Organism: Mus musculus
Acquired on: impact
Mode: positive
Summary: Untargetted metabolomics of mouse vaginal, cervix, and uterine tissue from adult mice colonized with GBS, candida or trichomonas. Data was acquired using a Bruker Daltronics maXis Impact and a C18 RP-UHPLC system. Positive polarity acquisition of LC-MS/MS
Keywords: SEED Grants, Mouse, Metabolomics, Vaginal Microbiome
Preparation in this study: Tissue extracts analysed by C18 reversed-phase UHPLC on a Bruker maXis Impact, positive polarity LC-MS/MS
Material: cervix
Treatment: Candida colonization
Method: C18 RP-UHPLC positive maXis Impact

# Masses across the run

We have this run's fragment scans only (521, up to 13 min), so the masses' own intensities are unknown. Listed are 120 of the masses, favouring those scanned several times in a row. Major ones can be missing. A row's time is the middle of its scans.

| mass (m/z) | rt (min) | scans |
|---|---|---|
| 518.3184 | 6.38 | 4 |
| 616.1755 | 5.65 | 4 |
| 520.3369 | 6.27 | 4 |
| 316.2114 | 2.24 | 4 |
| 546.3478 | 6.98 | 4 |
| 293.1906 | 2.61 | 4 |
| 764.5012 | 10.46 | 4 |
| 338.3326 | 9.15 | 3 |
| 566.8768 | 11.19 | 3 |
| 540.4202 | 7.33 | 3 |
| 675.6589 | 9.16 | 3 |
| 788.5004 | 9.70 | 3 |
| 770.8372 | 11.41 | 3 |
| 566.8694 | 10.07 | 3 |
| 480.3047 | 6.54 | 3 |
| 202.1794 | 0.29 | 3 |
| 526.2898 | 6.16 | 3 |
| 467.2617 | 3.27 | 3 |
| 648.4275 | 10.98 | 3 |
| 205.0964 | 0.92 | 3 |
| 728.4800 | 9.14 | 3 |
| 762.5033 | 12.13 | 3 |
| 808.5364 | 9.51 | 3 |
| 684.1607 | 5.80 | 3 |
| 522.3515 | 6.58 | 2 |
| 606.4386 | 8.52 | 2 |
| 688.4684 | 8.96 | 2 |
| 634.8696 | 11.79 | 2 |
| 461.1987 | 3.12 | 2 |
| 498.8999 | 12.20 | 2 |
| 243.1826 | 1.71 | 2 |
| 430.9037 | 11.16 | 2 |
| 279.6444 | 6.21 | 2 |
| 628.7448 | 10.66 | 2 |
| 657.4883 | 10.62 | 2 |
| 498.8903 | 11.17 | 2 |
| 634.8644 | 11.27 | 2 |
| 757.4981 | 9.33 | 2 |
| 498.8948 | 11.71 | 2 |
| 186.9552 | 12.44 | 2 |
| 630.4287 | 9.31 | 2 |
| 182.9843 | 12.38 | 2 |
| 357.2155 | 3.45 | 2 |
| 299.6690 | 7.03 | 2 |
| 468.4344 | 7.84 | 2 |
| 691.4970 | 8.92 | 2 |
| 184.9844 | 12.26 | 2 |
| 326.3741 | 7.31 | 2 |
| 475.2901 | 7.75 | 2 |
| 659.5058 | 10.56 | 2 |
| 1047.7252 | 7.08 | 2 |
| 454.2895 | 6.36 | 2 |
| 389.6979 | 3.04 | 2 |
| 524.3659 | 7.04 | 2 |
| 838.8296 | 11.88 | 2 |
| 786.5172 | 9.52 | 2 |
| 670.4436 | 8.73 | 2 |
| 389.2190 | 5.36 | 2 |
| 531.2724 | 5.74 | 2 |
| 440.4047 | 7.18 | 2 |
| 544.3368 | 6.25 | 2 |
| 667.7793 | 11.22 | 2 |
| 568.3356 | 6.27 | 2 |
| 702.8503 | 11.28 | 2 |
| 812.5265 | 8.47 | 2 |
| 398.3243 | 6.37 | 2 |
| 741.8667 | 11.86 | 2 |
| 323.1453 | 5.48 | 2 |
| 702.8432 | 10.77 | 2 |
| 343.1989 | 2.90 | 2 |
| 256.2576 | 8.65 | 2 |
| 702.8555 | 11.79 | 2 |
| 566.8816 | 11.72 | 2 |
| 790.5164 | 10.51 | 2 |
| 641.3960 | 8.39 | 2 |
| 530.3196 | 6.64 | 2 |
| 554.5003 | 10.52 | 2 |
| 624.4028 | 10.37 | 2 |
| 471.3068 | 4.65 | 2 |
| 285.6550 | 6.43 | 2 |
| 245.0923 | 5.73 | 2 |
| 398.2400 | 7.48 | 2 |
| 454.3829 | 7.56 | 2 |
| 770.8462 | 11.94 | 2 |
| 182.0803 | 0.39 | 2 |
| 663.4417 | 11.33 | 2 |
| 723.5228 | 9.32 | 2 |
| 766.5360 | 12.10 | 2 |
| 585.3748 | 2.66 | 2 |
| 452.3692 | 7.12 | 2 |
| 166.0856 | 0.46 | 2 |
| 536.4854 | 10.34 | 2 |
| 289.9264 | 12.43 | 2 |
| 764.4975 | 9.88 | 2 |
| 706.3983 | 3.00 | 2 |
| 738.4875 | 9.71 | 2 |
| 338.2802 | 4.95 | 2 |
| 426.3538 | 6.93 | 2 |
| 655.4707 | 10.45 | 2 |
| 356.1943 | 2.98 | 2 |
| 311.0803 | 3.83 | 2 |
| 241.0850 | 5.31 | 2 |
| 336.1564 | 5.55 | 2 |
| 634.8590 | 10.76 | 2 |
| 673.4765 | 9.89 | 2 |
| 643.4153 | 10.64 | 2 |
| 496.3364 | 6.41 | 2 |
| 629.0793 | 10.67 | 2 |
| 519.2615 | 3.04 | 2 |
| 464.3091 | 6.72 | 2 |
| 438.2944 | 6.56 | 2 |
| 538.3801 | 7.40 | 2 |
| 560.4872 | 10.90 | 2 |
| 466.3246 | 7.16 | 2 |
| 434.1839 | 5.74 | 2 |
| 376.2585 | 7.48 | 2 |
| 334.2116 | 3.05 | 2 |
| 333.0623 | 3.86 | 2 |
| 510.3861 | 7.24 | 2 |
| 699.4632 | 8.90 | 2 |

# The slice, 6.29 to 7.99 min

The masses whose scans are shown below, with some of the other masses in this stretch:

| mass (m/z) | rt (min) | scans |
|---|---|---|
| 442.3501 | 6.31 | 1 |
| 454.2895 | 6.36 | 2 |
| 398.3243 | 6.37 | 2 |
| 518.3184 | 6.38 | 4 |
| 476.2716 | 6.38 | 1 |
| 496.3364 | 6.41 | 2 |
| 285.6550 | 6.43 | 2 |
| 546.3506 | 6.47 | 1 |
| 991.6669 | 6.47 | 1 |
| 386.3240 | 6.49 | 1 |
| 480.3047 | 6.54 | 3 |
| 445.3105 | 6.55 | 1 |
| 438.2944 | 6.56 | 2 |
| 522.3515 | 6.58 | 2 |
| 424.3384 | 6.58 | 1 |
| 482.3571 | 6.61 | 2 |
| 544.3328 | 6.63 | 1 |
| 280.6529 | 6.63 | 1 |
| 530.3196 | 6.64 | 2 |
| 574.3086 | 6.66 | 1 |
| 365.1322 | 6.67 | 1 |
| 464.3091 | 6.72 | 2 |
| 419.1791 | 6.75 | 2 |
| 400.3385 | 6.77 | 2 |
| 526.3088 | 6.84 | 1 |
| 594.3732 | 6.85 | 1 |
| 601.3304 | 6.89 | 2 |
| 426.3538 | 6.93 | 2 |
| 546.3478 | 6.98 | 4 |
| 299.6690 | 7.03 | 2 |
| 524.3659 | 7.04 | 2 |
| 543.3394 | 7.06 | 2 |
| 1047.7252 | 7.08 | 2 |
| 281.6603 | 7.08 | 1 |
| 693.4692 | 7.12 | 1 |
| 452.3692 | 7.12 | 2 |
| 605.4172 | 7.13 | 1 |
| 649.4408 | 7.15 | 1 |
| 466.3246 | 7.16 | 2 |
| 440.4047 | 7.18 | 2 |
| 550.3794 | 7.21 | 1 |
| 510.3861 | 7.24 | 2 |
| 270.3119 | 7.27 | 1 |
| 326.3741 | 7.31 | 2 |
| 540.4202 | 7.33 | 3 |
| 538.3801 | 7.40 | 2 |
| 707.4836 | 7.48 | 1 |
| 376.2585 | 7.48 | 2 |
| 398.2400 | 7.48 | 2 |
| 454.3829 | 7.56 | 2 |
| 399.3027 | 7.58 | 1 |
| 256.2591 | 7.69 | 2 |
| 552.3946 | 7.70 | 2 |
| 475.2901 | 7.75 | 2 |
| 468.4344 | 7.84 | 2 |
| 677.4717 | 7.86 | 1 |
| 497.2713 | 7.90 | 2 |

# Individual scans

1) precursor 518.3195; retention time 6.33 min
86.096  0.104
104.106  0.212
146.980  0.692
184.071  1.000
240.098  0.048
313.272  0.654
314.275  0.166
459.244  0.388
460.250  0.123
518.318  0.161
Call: Composition C24H50NNaO7P+; not identified further. Likely class: Glycerophospholipids.
Peaks:
518.318 C24H50NNaO7P+ precursor
459.244 C21H41NaO7P+ loss of C3H9N
313.272 C19H37O3+
146.980 C2H5NaO4P+
104.106 C5H14NO+
86.096 C5H12N+

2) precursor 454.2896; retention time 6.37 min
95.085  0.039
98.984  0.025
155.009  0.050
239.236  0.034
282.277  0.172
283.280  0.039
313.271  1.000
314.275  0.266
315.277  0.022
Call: Fragments are those of a lysophosphatidylethanolamine. Mass fits LPE 16:0, C21H44NO7P, as [M+H]+. The spectrum gives chain length, not branching or attachment site.
Peaks:
313.271 C19H37O3+
282.277 C18H36NO+
155.009 C3H8O5P+

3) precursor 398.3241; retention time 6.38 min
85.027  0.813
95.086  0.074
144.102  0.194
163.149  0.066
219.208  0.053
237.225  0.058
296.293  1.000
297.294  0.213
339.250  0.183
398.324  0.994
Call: Fragments are those of a acylcarnitine. Mass fits CAR 16:1, C23H43NO4, as [M+H]+.
Peaks:
398.324 C23H44NO4+ precursor
339.250 C20H35O4+ loss of C3H9N
296.293 C19H38NO+
219.208 C16H27+
144.102 C7H14NO2+
95.086 C7H11+
85.027 C4H5O2+

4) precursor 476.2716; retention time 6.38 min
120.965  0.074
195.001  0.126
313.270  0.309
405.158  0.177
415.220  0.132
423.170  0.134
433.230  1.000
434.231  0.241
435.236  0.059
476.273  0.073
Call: Elutes with scan 2, and together they fit one molecule, C21H44NO7P, as [M+H]+ there and [M+Na]+ here. Lipid LPE 16:0 (C21H44NO7P, [M+Na]+); chains and positions are not fixed.
Peaks:
476.273 C21H44NNaO7P+ precursor
433.230 C19H39NaO7P+ loss of C2H5N
415.220 C19H37NaO6P+ loss of C2H7NO
313.270 C19H37O3+
195.001 C3H9NaO6P+

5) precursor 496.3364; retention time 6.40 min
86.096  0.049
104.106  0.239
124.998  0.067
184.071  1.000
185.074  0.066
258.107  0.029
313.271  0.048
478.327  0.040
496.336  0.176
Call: Lipid: LPC 16:0 (C24H50NO7P, [M+H]+). The spectrum gives chain length, not branching or attachment site.
Peaks:
496.336 C24H51NO7P+ precursor
313.271 C19H37O3+
184.071 C5H15NO4P+
124.998 C2H6O4P+
104.106 C5H14NO+
86.096 C5H12N+

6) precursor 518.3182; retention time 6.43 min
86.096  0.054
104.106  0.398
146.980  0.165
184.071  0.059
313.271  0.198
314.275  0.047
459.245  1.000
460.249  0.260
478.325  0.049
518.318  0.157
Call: Comes out with scan 5, and together they fit one molecule, C24H50NO7P, as [M+H]+ there and [M+Na]+ here. [M+Na]+ of C24H50NO7P. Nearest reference: LPC 16:0; the fit is partial.
Peaks:
459.245 C21H41NaO7P+ loss of C3H9N
313.271 C19H37O3+
146.980 C2H5NaO4P+
104.106 C5H14NO+
86.096 C5H12N+

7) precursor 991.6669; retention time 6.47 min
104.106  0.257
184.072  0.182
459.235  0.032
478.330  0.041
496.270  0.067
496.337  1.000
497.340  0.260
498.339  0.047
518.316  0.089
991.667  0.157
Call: Elutes with scan 5, and together they fit one molecule, C24H50NO7P, as [M+H]+ there and [2M+H]+ here. So this ion is probably C48H101N2O14P2+.
Peaks:
991.667 C48H101N2O14P2+ precursor
184.072 C5H15NO4P+
104.106 C5H14NO+

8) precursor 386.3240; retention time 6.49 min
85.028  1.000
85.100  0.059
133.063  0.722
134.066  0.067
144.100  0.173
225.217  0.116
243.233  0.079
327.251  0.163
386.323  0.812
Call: Lipid: CAR 15:0 (C22H43NO4, [M+H]+).
Peaks:
386.323 C22H44NO4+ precursor
327.251 C19H35O4+ loss of C3H9N
144.100 C7H14NO2+
133.063 C9H9O+
85.100 C6H13+
85.028 C4H5O2+

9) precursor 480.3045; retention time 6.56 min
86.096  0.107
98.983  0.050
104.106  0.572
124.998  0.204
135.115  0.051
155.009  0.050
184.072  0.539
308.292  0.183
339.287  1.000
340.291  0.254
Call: Composition C23H47NO7P+; not identified further.
Peaks:
339.287 C21H39O3+
308.292 C20H38NO+
184.072 C5H15NO4P+
155.009 C3H8O5P+
135.115 C10H15+
124.998 C2H6O4P+
104.106 C5H14NO+
98.983 H4O4P+
86.096 C5H12N+

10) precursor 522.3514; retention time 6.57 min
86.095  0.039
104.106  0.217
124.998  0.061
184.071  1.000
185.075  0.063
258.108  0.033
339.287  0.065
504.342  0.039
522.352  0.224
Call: Level 3: LPC 18:1 | C26H52NO7P | [M+H]+.
Peaks:
522.352 C26H53NO7P+ precursor
339.287 C21H39O3+
184.071 C5H15NO4P+
124.998 C2H6O4P+
104.106 C5H14NO+

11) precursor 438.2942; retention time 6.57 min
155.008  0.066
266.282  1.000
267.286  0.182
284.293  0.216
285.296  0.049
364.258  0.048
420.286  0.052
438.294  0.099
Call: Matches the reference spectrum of LPE O-16:1: C21H44NO6P, ion [M+H]+. Double-bond position and branching are not determined.
Peaks:
438.294 C21H45NO6P+ precursor
420.286 C21H43NO5P+ loss of H2O
364.258 C18H39NO4P+ loss of C3H6O2
284.293 C18H38NO+
266.282 C18H36N+
155.008 C3H8O5P+

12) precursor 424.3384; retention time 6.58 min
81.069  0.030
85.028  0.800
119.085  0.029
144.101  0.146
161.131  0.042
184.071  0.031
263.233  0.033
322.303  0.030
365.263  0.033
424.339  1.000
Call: Level 3: CAR 18:2 | C25H45NO4 | [M+H]+. Double-bond position and branching are not determined.
Peaks:
424.339 C25H46NO4+ precursor
365.263 C22H37O4+ loss of C3H9N
263.233 C18H31O+
161.131 C12H17+
144.101 C7H14NO2+
85.028 C4H5O2+

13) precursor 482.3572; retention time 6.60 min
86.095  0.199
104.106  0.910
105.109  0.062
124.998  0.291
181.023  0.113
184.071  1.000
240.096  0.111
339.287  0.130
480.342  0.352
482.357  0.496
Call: Level 3: C24H52NO6P | [M+H]+ | LPC O-16:0 or isomer. The spectrum gives chain length, not branching or attachment site.
Peaks:
482.357 C24H53NO6P+ precursor
184.071 C5H15NO4P+
124.998 C2H6O4P+
104.106 C5H14NO+
86.095 C5H12N+

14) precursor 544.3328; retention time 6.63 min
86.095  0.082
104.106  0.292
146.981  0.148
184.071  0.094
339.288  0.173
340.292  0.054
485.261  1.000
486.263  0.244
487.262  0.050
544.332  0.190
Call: Appears at about the same time as scan 10, and together they fit one molecule, C26H52NO7P, as [M+H]+ there and [M+Na]+ here. Tentative: LPC 18:1 (C26H52NO7P, [M+Na]+).
Peaks:
544.332 C26H52NNaO7P+ precursor
485.261 C23H43NaO7P+ loss of C3H9N
146.981 C2H5NaO4P+
104.106 C5H14NO+
86.095 C5H12N+

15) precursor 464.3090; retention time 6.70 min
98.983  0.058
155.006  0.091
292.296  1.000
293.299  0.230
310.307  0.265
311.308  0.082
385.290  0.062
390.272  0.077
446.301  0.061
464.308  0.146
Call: Ion C23H47NO6P+, likely [M+H]+ of C23H46NO6P; structure open. Likely class: Glycerophospholipids.
Peaks:
464.308 C23H47NO6P+ precursor
446.301 C23H45NO5P+ loss of H2O
390.272 C20H41NO4P+ loss of C3H6O2
310.307 C20H40NO+
292.296 C20H38N+
98.983 H4O4P+
Ranked candidates for C23H46NO6P [M+H]+:
CCCCCC=CCC=CCCCCCCCCNCCOP(=O)(O)OCC(O)CO (in silico) 0.14
other 0.86

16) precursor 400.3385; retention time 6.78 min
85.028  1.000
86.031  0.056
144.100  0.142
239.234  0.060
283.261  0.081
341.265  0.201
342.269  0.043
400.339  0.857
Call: Fragments are those of a acylcarnitine. Mass fits CAR 16:0, C23H45NO4, as [M+H]+.
Peaks:
400.339 C23H46NO4+ precursor
341.265 C20H37O4+ loss of C3H9N
283.261 C18H35O2+
239.234 C16H31O+
144.100 C7H14NO2+
85.028 C4H5O2+

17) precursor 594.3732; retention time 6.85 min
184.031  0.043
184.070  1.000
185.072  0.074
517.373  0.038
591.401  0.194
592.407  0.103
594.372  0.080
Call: Tentatively the lipid PC 21:1;O (C29H56NO9P, [M+H]+). A better scan would help confirm this.
Peaks:
594.372 C29H57NO9P+ precursor
184.070 C5H15NO4P+

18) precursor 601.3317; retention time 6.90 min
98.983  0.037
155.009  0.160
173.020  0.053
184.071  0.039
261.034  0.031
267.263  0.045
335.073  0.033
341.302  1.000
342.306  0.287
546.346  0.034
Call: Likely the lipid LPI 18:0 (C27H53O12P, [M+H]+).
Peaks:
341.302 C21H41O3+
155.009 C3H8O5P+

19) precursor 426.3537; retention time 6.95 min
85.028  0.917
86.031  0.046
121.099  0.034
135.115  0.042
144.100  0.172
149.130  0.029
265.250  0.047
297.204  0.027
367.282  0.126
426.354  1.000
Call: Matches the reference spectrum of CAR 18:1: C25H47NO4, ion [M+H]+.
Peaks:
426.354 C25H48NO4+ precursor
367.282 C22H39O4+ loss of C3H9N
265.250 C18H33O+
144.100 C7H14NO2+
135.115 C10H15+
85.028 C4H5O2+

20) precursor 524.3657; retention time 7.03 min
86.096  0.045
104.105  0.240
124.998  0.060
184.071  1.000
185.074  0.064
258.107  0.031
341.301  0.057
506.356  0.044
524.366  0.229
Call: Lipid: LPC 18:0 (C26H54NO7P, [M+H]+).
Peaks:
524.366 C26H55NO7P+ precursor
506.356 C26H53NO6P+ loss of H2O
341.301 C21H41O3+
184.071 C5H15NO4P+
124.998 C2H6O4P+
104.105 C5H14NO+
86.096 C5H12N+

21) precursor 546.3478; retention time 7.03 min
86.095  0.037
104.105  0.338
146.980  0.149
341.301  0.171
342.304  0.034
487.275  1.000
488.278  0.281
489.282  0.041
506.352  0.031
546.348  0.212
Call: Elutes with scan 20, and together they fit one molecule, C26H54NO7P, as [M+H]+ there and [M+Na]+ here. C26H54NO7P, seen as [M+Na]+: LPC 18:0.
Peaks:
546.348 C26H54NNaO7P+ precursor
487.275 C23H45NaO7P+ loss of C3H9N
341.301 C21H41O3+
146.980 C2H5NaO4P+
104.105 C5H14NO+
86.095 C5H12N+

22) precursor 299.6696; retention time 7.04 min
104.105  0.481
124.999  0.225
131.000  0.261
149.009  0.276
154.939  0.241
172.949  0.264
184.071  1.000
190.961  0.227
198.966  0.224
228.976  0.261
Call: No confident formula. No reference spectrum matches.

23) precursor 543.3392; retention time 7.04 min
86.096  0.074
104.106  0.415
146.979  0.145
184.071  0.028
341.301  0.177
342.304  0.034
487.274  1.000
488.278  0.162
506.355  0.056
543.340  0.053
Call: Tentatively the lipid LPS 18:0 (C24H48NO9P, [M+NH4]+). This ion alone may not settle the call.
Peaks:
543.340 C24H52N2O9P+ precursor
487.274 C20H44N2O9P+ loss of C4H8
341.301 C21H41O3+
104.106 C5H14NO+
86.096 C5H12N+

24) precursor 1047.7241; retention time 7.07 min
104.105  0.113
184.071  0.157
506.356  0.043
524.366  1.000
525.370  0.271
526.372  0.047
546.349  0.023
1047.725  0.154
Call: Comes out with scan 20, and together they fit one molecule, C26H54NO7P, as [M+H]+ there and [2M+H]+ here. The ion is then C52H109N2O14P2+.

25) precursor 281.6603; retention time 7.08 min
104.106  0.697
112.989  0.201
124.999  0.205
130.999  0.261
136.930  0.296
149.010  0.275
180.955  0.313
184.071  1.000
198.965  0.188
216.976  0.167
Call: Reads as inorganic or metal-containing ion. A better scan would help confirm this.

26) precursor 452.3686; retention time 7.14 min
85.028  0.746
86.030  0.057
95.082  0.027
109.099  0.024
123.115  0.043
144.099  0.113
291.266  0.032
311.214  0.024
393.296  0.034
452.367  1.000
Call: Lipid: CAR 20:2 (C27H49NO4, [M+H]+). The chain is known only by its carbons and double bonds.
Peaks:
452.367 C27H50NO4+ precursor
393.296 C24H41O4+ loss of C3H9N
291.266 C20H35O+
123.115 C9H15+
85.028 C4H5O2+

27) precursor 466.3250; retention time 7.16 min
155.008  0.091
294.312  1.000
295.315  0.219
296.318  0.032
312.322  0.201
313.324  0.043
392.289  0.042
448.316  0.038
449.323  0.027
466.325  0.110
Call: Ion C23H49NO6P+, likely [M+H]+ of C23H48NO6P; structure open. Likely class: Glycerophospholipids.
Peaks:
466.325 C23H49NO6P+ precursor
392.289 C20H43NO4P+ loss of C3H6O2
312.322 C20H42NO+
294.312 C20H40N+
155.008 C3H8O5P+
Ranked candidates for C23H48NO6P [M+H]+:
CCCCCCCCC=CCCCCCCCCNCCOP(=O)(O)OCC(O)CO (in silico) 0.09
other 0.91

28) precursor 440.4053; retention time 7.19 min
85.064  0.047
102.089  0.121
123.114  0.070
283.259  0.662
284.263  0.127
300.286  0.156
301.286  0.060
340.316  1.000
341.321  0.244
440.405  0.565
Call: Ion C27H54NO3+, likely [M+H]+ of C27H53NO3; structure open.
Peaks:
440.405 C27H54NO3+ precursor
340.316 C21H42NO2+
300.286 C18H38NO2+
283.259 C18H35O2+
123.114 C9H15+
102.089 C5H12NO+
85.064 C5H9O+
Ranked candidates for C27H53NO3 [M+H]+:
CCCCCCCCCCCCCCCC(=O)OCCN1C(C)(C)CC(O)CC1(C)C (in silico) 0.20
other 0.80

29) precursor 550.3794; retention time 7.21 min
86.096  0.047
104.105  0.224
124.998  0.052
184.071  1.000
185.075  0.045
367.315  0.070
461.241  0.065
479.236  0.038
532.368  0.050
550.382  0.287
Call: Lipid LPC 20:1 (C28H56NO7P, [M+H]+); chains and positions are not fixed.
Peaks:
550.382 C28H57NO7P+ precursor
532.368 C28H55NO6P+ loss of H2O
367.315 C23H43O3+
184.071 C5H15NO4P+
124.998 C2H6O4P+
104.105 C5H14NO+
86.096 C5H12N+

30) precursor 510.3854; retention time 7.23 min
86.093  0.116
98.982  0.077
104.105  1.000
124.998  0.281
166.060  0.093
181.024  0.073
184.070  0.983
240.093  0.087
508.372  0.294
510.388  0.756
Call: Likely the lipid LPC O-18:0 (C26H56NO6P, [M+H]+).
Peaks:
510.388 C26H57NO6P+ precursor
184.070 C5H15NO4P+
181.024 C5H10O5P+
166.060 C5H13NO3P+
124.998 C2H6O4P+
104.105 C5H14NO+
98.982 H4O4P+

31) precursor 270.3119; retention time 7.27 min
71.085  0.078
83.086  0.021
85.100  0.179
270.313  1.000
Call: Composition C18H40N+; not identified further.
Peaks:
270.313 C18H40N+ precursor
85.100 C6H13+
83.086 C6H11+
71.085 C5H11+

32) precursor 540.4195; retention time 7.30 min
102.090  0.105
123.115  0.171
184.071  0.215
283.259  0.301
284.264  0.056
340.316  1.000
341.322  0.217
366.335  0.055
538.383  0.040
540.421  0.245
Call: Ion C31H58NO6+, likely [M+H]+ of C31H57NO6; structure open. A better scan would help confirm this.
Peaks:
540.421 C31H58NO6+ precursor
366.335 C23H44NO2+
340.316 C21H42NO2+
283.259 C18H35O2+
123.115 C9H15+
102.090 C5H12NO+
Ranked candidates for C31H57NO6 [M+H]+:
CCCCCCCCCCCCCCCC(=O)OCCN1C(C)(C)CC(OC(=O)CCC(=O)O)CC1(C)C (in silico) 0.18
other 0.82

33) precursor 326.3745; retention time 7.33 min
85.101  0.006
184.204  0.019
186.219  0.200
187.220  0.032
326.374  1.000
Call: [M]+ of C22H48N: Didecyl-dimethylammonium, CCCCCCCCCC[N+](C)(C)CCCCCCCCCC, or an isomer much like it.
Peaks:
326.374 C22H48N+ precursor
186.219 C12H28N+
184.204 C12H26N+

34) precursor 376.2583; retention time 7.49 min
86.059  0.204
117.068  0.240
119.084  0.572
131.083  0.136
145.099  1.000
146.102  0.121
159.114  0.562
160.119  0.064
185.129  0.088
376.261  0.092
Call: Ion C26H34NO+, likely [M+H]+ of C26H33NO; structure open.
Peaks:
376.261 C26H34NO+ precursor
185.129 C14H17+
159.114 C12H15+
145.099 C11H13+
131.083 C10H11+
119.084 C9H11+
117.068 C9H9+
86.059 C4H8NO+

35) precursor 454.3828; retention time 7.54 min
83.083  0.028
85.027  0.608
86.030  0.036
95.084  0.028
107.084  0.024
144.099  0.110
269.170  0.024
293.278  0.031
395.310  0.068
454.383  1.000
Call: Tentatively the lipid CAR 20:1 (C27H52NO4, [M]+).
Peaks:
454.383 C27H52NO4+ precursor
395.310 C24H43O4+ loss of C3H9N
293.278 C20H37O+
144.099 C7H14NO2+
95.084 C7H11+
85.027 C4H5O2+

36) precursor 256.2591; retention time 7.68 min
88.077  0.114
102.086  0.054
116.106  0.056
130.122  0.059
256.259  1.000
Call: Composition C16H34NO+; not identified further. A better scan would help confirm this.

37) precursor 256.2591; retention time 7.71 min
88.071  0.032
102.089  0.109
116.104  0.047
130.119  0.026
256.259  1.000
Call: Ion C16H34NO+, likely [M+H]+ of C16H33NO; structure open. A better scan would help confirm this.
Peaks:
256.259 C16H34NO+ precursor
102.089 C5H12NO+

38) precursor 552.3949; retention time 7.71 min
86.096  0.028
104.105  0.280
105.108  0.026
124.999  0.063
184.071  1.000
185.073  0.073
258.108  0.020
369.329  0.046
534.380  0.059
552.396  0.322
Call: Ion C28H59NO7P+, likely [M+H]+ of C28H58NO7P; structure open. Likely class: Glycerophospholipids.
Peaks:
552.396 C28H59NO7P+ precursor
369.329 C23H45O3+
184.071 C5H15NO4P+
124.999 C2H6O4P+
104.105 C5H14NO+

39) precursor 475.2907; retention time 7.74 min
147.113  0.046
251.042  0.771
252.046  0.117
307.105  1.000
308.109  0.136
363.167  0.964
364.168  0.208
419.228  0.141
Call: [M+H]+ of C28H43O4P; best candidate, uncertain: bis(2,4-ditert-butylphenyl) hydrogen phosphate, CC(C)(C)c1ccc(OP(=O)(O)Oc2ccc(C(C)(C)C)cc2C(C)(C)C)c(C(C)(C)C)c1.
Peaks:
419.228 C24H36O4P+ loss of C4H8
363.167 C20H28O4P+
307.105 C16H20O4P+
251.042 C12H12O4P+
Ranked candidates for C28H43O4P [M+H]+:
bis(2,4-ditert-butylphenyl) hydrogen phosphate, CC(C)(C)c1ccc(OP(=O)(O)Oc2ccc(C(C)(C)C)cc2C(C)(C)C)c(C(C)(C)C)c1 0.58
other 0.42

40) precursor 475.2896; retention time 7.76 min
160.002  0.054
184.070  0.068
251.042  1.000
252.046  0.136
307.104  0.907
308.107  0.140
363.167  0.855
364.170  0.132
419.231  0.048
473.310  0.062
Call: [M+H]+ of C28H43O4P; best candidate, uncertain: bis(2,4-ditert-butylphenyl) hydrogen phosphate, CC(C)(C)c1ccc(OP(=O)(O)Oc2ccc(C(C)(C)C)cc2C(C)(C)C)c(C(C)(C)C)c1.
Peaks:
419.231 C24H36O4P+ loss of C4H8
363.167 C20H28O4P+
307.104 C16H20O4P+
251.042 C12H12O4P+
Ranked candidates for C28H43O4P [M+H]+:
bis(2,4-ditert-butylphenyl) hydrogen phosphate, CC(C)(C)c1ccc(OP(=O)(O)Oc2ccc(C(C)(C)C)cc2C(C)(C)C)c(C(C)(C)C)c1 0.57
other 0.43

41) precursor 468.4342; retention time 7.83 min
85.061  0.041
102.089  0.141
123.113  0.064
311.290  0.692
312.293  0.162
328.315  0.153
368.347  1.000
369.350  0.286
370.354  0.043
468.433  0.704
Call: Tentatively CCCCCCCCCCCCCCCCCC(=O)OCCN1C(C)(C)CC(O)CC1(C)C or a related isomer (C29H57NO3, [M+H]+). Likely class: Fatty Acyls.
Peaks:
468.433 C29H58NO3+ precursor
368.347 C23H46NO2+
328.315 C20H42NO2+
311.290 C20H39O2+
102.089 C5H12NO+

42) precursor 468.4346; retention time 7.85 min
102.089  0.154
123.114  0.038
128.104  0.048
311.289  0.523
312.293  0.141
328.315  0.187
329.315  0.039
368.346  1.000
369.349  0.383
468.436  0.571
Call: Tentatively CCCCCCCCCCCCCCCCCC(=O)OCCN1C(C)(C)CC(O)CC1(C)C or a related isomer (C29H57NO3, [M+H]+). Likely class: Fatty Acyls.
Peaks:
468.436 C29H58NO3+ precursor
368.346 C23H46NO2+
328.315 C20H42NO2+
311.289 C20H39O2+
102.089 C5H12NO+

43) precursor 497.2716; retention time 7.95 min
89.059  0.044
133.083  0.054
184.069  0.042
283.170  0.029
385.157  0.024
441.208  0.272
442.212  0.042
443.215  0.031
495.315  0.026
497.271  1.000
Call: Ion C28H43NaO4P+, likely [M+Na]+ of C28H43O4P; structure open. This ion alone may not settle the call.
Peaks:
497.271 C28H43NaO4P+ precursor
441.208 C24H35NaO4P+ loss of C4H8

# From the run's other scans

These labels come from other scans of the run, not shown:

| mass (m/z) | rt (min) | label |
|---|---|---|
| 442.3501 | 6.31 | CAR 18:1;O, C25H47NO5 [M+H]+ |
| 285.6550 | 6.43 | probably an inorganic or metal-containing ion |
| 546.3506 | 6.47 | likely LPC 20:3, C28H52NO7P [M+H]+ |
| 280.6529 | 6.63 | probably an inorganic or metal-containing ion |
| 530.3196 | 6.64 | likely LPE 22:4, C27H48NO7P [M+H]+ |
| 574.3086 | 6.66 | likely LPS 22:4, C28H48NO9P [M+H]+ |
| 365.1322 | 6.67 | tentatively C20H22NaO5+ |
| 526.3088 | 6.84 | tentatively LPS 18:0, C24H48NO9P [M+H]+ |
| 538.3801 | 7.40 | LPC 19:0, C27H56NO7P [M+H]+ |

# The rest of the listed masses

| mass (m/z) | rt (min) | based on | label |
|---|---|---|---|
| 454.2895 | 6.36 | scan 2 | LPE 16:0, C21H44NO7P [M+H]+ |
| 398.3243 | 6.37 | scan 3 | CAR 16:1, C23H43NO4 [M+H]+ |
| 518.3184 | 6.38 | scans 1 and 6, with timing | probably [M+Na]+ of the molecule that gives 496.3364 (LPC 16:0) |
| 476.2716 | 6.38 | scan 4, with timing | probably [M+Na]+ of the molecule that gives 454.2895 (LPE 16:0) |
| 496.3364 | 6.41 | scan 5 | LPC 16:0, C24H50NO7P [M+H]+ |
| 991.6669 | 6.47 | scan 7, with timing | probably [2M+H]+ of the molecule that gives 496.3364 (LPC 16:0) |
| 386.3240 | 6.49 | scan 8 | CAR 15:0, C22H43NO4 [M+H]+ |
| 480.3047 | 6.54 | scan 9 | C23H47NO7P+ |
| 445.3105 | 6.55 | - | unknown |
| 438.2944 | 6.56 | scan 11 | putatively LPE O-16:1, C21H44NO6P [M+H]+ |
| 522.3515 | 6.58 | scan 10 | LPC 18:1, C26H52NO7P [M+H]+ |
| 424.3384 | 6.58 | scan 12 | CAR 18:2, C25H45NO4 [M+H]+ |
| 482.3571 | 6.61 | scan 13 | tentatively LPC O-16:0 or an isomer, C24H52NO6P [M+H]+ |
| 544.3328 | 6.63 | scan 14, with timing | probably [M+Na]+ of the molecule that gives 522.3515 (LPC 18:1) |
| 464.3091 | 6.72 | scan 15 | probably C23H46NO6P [M+H]+ |
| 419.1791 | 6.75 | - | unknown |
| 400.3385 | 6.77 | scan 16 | CAR 16:0, C23H45NO4 [M+H]+ |
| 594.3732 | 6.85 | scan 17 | tentatively PC 21:1;O, C29H56NO9P [M+H]+ |
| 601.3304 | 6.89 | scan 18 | likely LPI 18:0, C27H53O12P [M+H]+ |
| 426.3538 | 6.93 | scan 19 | putatively CAR 18:1, C25H47NO4 [M+H]+ |
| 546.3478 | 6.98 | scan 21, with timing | probably [M+Na]+ of the molecule that gives 524.3659 (LPC 18:0) |
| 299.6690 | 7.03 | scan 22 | unknown |
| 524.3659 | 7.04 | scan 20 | LPC 18:0, C26H54NO7P [M+H]+ |
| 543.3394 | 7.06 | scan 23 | tentatively LPS 18:0, C24H48NO9P [M+NH4]+ |
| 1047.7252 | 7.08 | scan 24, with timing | probably [2M+H]+ of the molecule that gives 524.3659 (LPC 18:0) |
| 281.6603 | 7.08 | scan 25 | probably an inorganic or metal-containing ion |
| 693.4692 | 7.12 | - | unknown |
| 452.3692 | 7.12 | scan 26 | CAR 20:2, C27H49NO4 [M+H]+ |
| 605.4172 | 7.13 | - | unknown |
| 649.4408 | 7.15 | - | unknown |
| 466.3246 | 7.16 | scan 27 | probably C23H48NO6P [M+H]+ |
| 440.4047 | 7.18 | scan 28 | probably C27H53NO3 [M+H]+ |
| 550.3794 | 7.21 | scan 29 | LPC 20:1, C28H56NO7P [M+H]+ |
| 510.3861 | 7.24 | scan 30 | likely LPC O-18:0, C26H56NO6P [M+H]+ |
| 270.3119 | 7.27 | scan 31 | C18H40N+ |
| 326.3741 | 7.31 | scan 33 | Didecyl-dimethylammonium or an isomer, C22H48N [M]+, usually a lab contaminant |
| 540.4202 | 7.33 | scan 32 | probably C31H57NO6 [M+H]+ |
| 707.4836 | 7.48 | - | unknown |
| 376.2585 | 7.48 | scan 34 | probably C26H33NO [M+H]+ |
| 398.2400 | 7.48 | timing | probably [M+Na]+ of the molecule that gives 376.2585 (C26H33NO) |
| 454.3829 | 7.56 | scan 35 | tentatively CAR 20:1, C27H52NO4 [M]+ |
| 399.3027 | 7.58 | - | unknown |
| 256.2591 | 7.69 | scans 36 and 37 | probably C16H33NO [M+H]+ |
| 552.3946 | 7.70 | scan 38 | probably C28H58NO7P [M+H]+ |
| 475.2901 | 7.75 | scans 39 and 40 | tentatively bis(2,4-ditert-butylphenyl) hydrogen phosphate, C28H43O4P [M+H]+, usually a lab contaminant |
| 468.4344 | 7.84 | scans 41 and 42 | tentatively CCCCCCCCCCCCCCCCCC(=O)OCCN1C(C)(C)CC(O)CC1(C)C or an isomer, C29H57NO3 [M+H]+, usually a lab contaminant |
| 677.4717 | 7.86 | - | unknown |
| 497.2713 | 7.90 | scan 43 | probably C28H43O4P [M+Na]+ |

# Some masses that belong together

- At 6.36 min, 2 masses probably come from one molecule, LPE 16:0 (C21H44NO7P): 454.2895 [M+H]+ and 476.2716 [M+Na]+.
- At 6.41 min, 3 masses probably come from one molecule, LPC 16:0 (C24H50NO7P): 496.3364 [M+H]+, 518.3184 [M+Na]+ and 991.6669 [2M+H]+.
- At 6.58 min, 2 masses probably come from one molecule, LPC 18:1 (C26H52NO7P): 522.3515 [M+H]+ and 544.3328 [M+Na]+.
- At 7.04 min, 3 masses probably come from one molecule, LPC 18:0 (C26H54NO7P): 524.3659 [M+H]+, 546.3478 [M+Na]+ and 1047.7252 [2M+H]+.
- At 7.48 min, 2 masses probably come from one molecule, C26H33NO: 376.2585 [M+H]+ and 398.2400 [M+Na]+.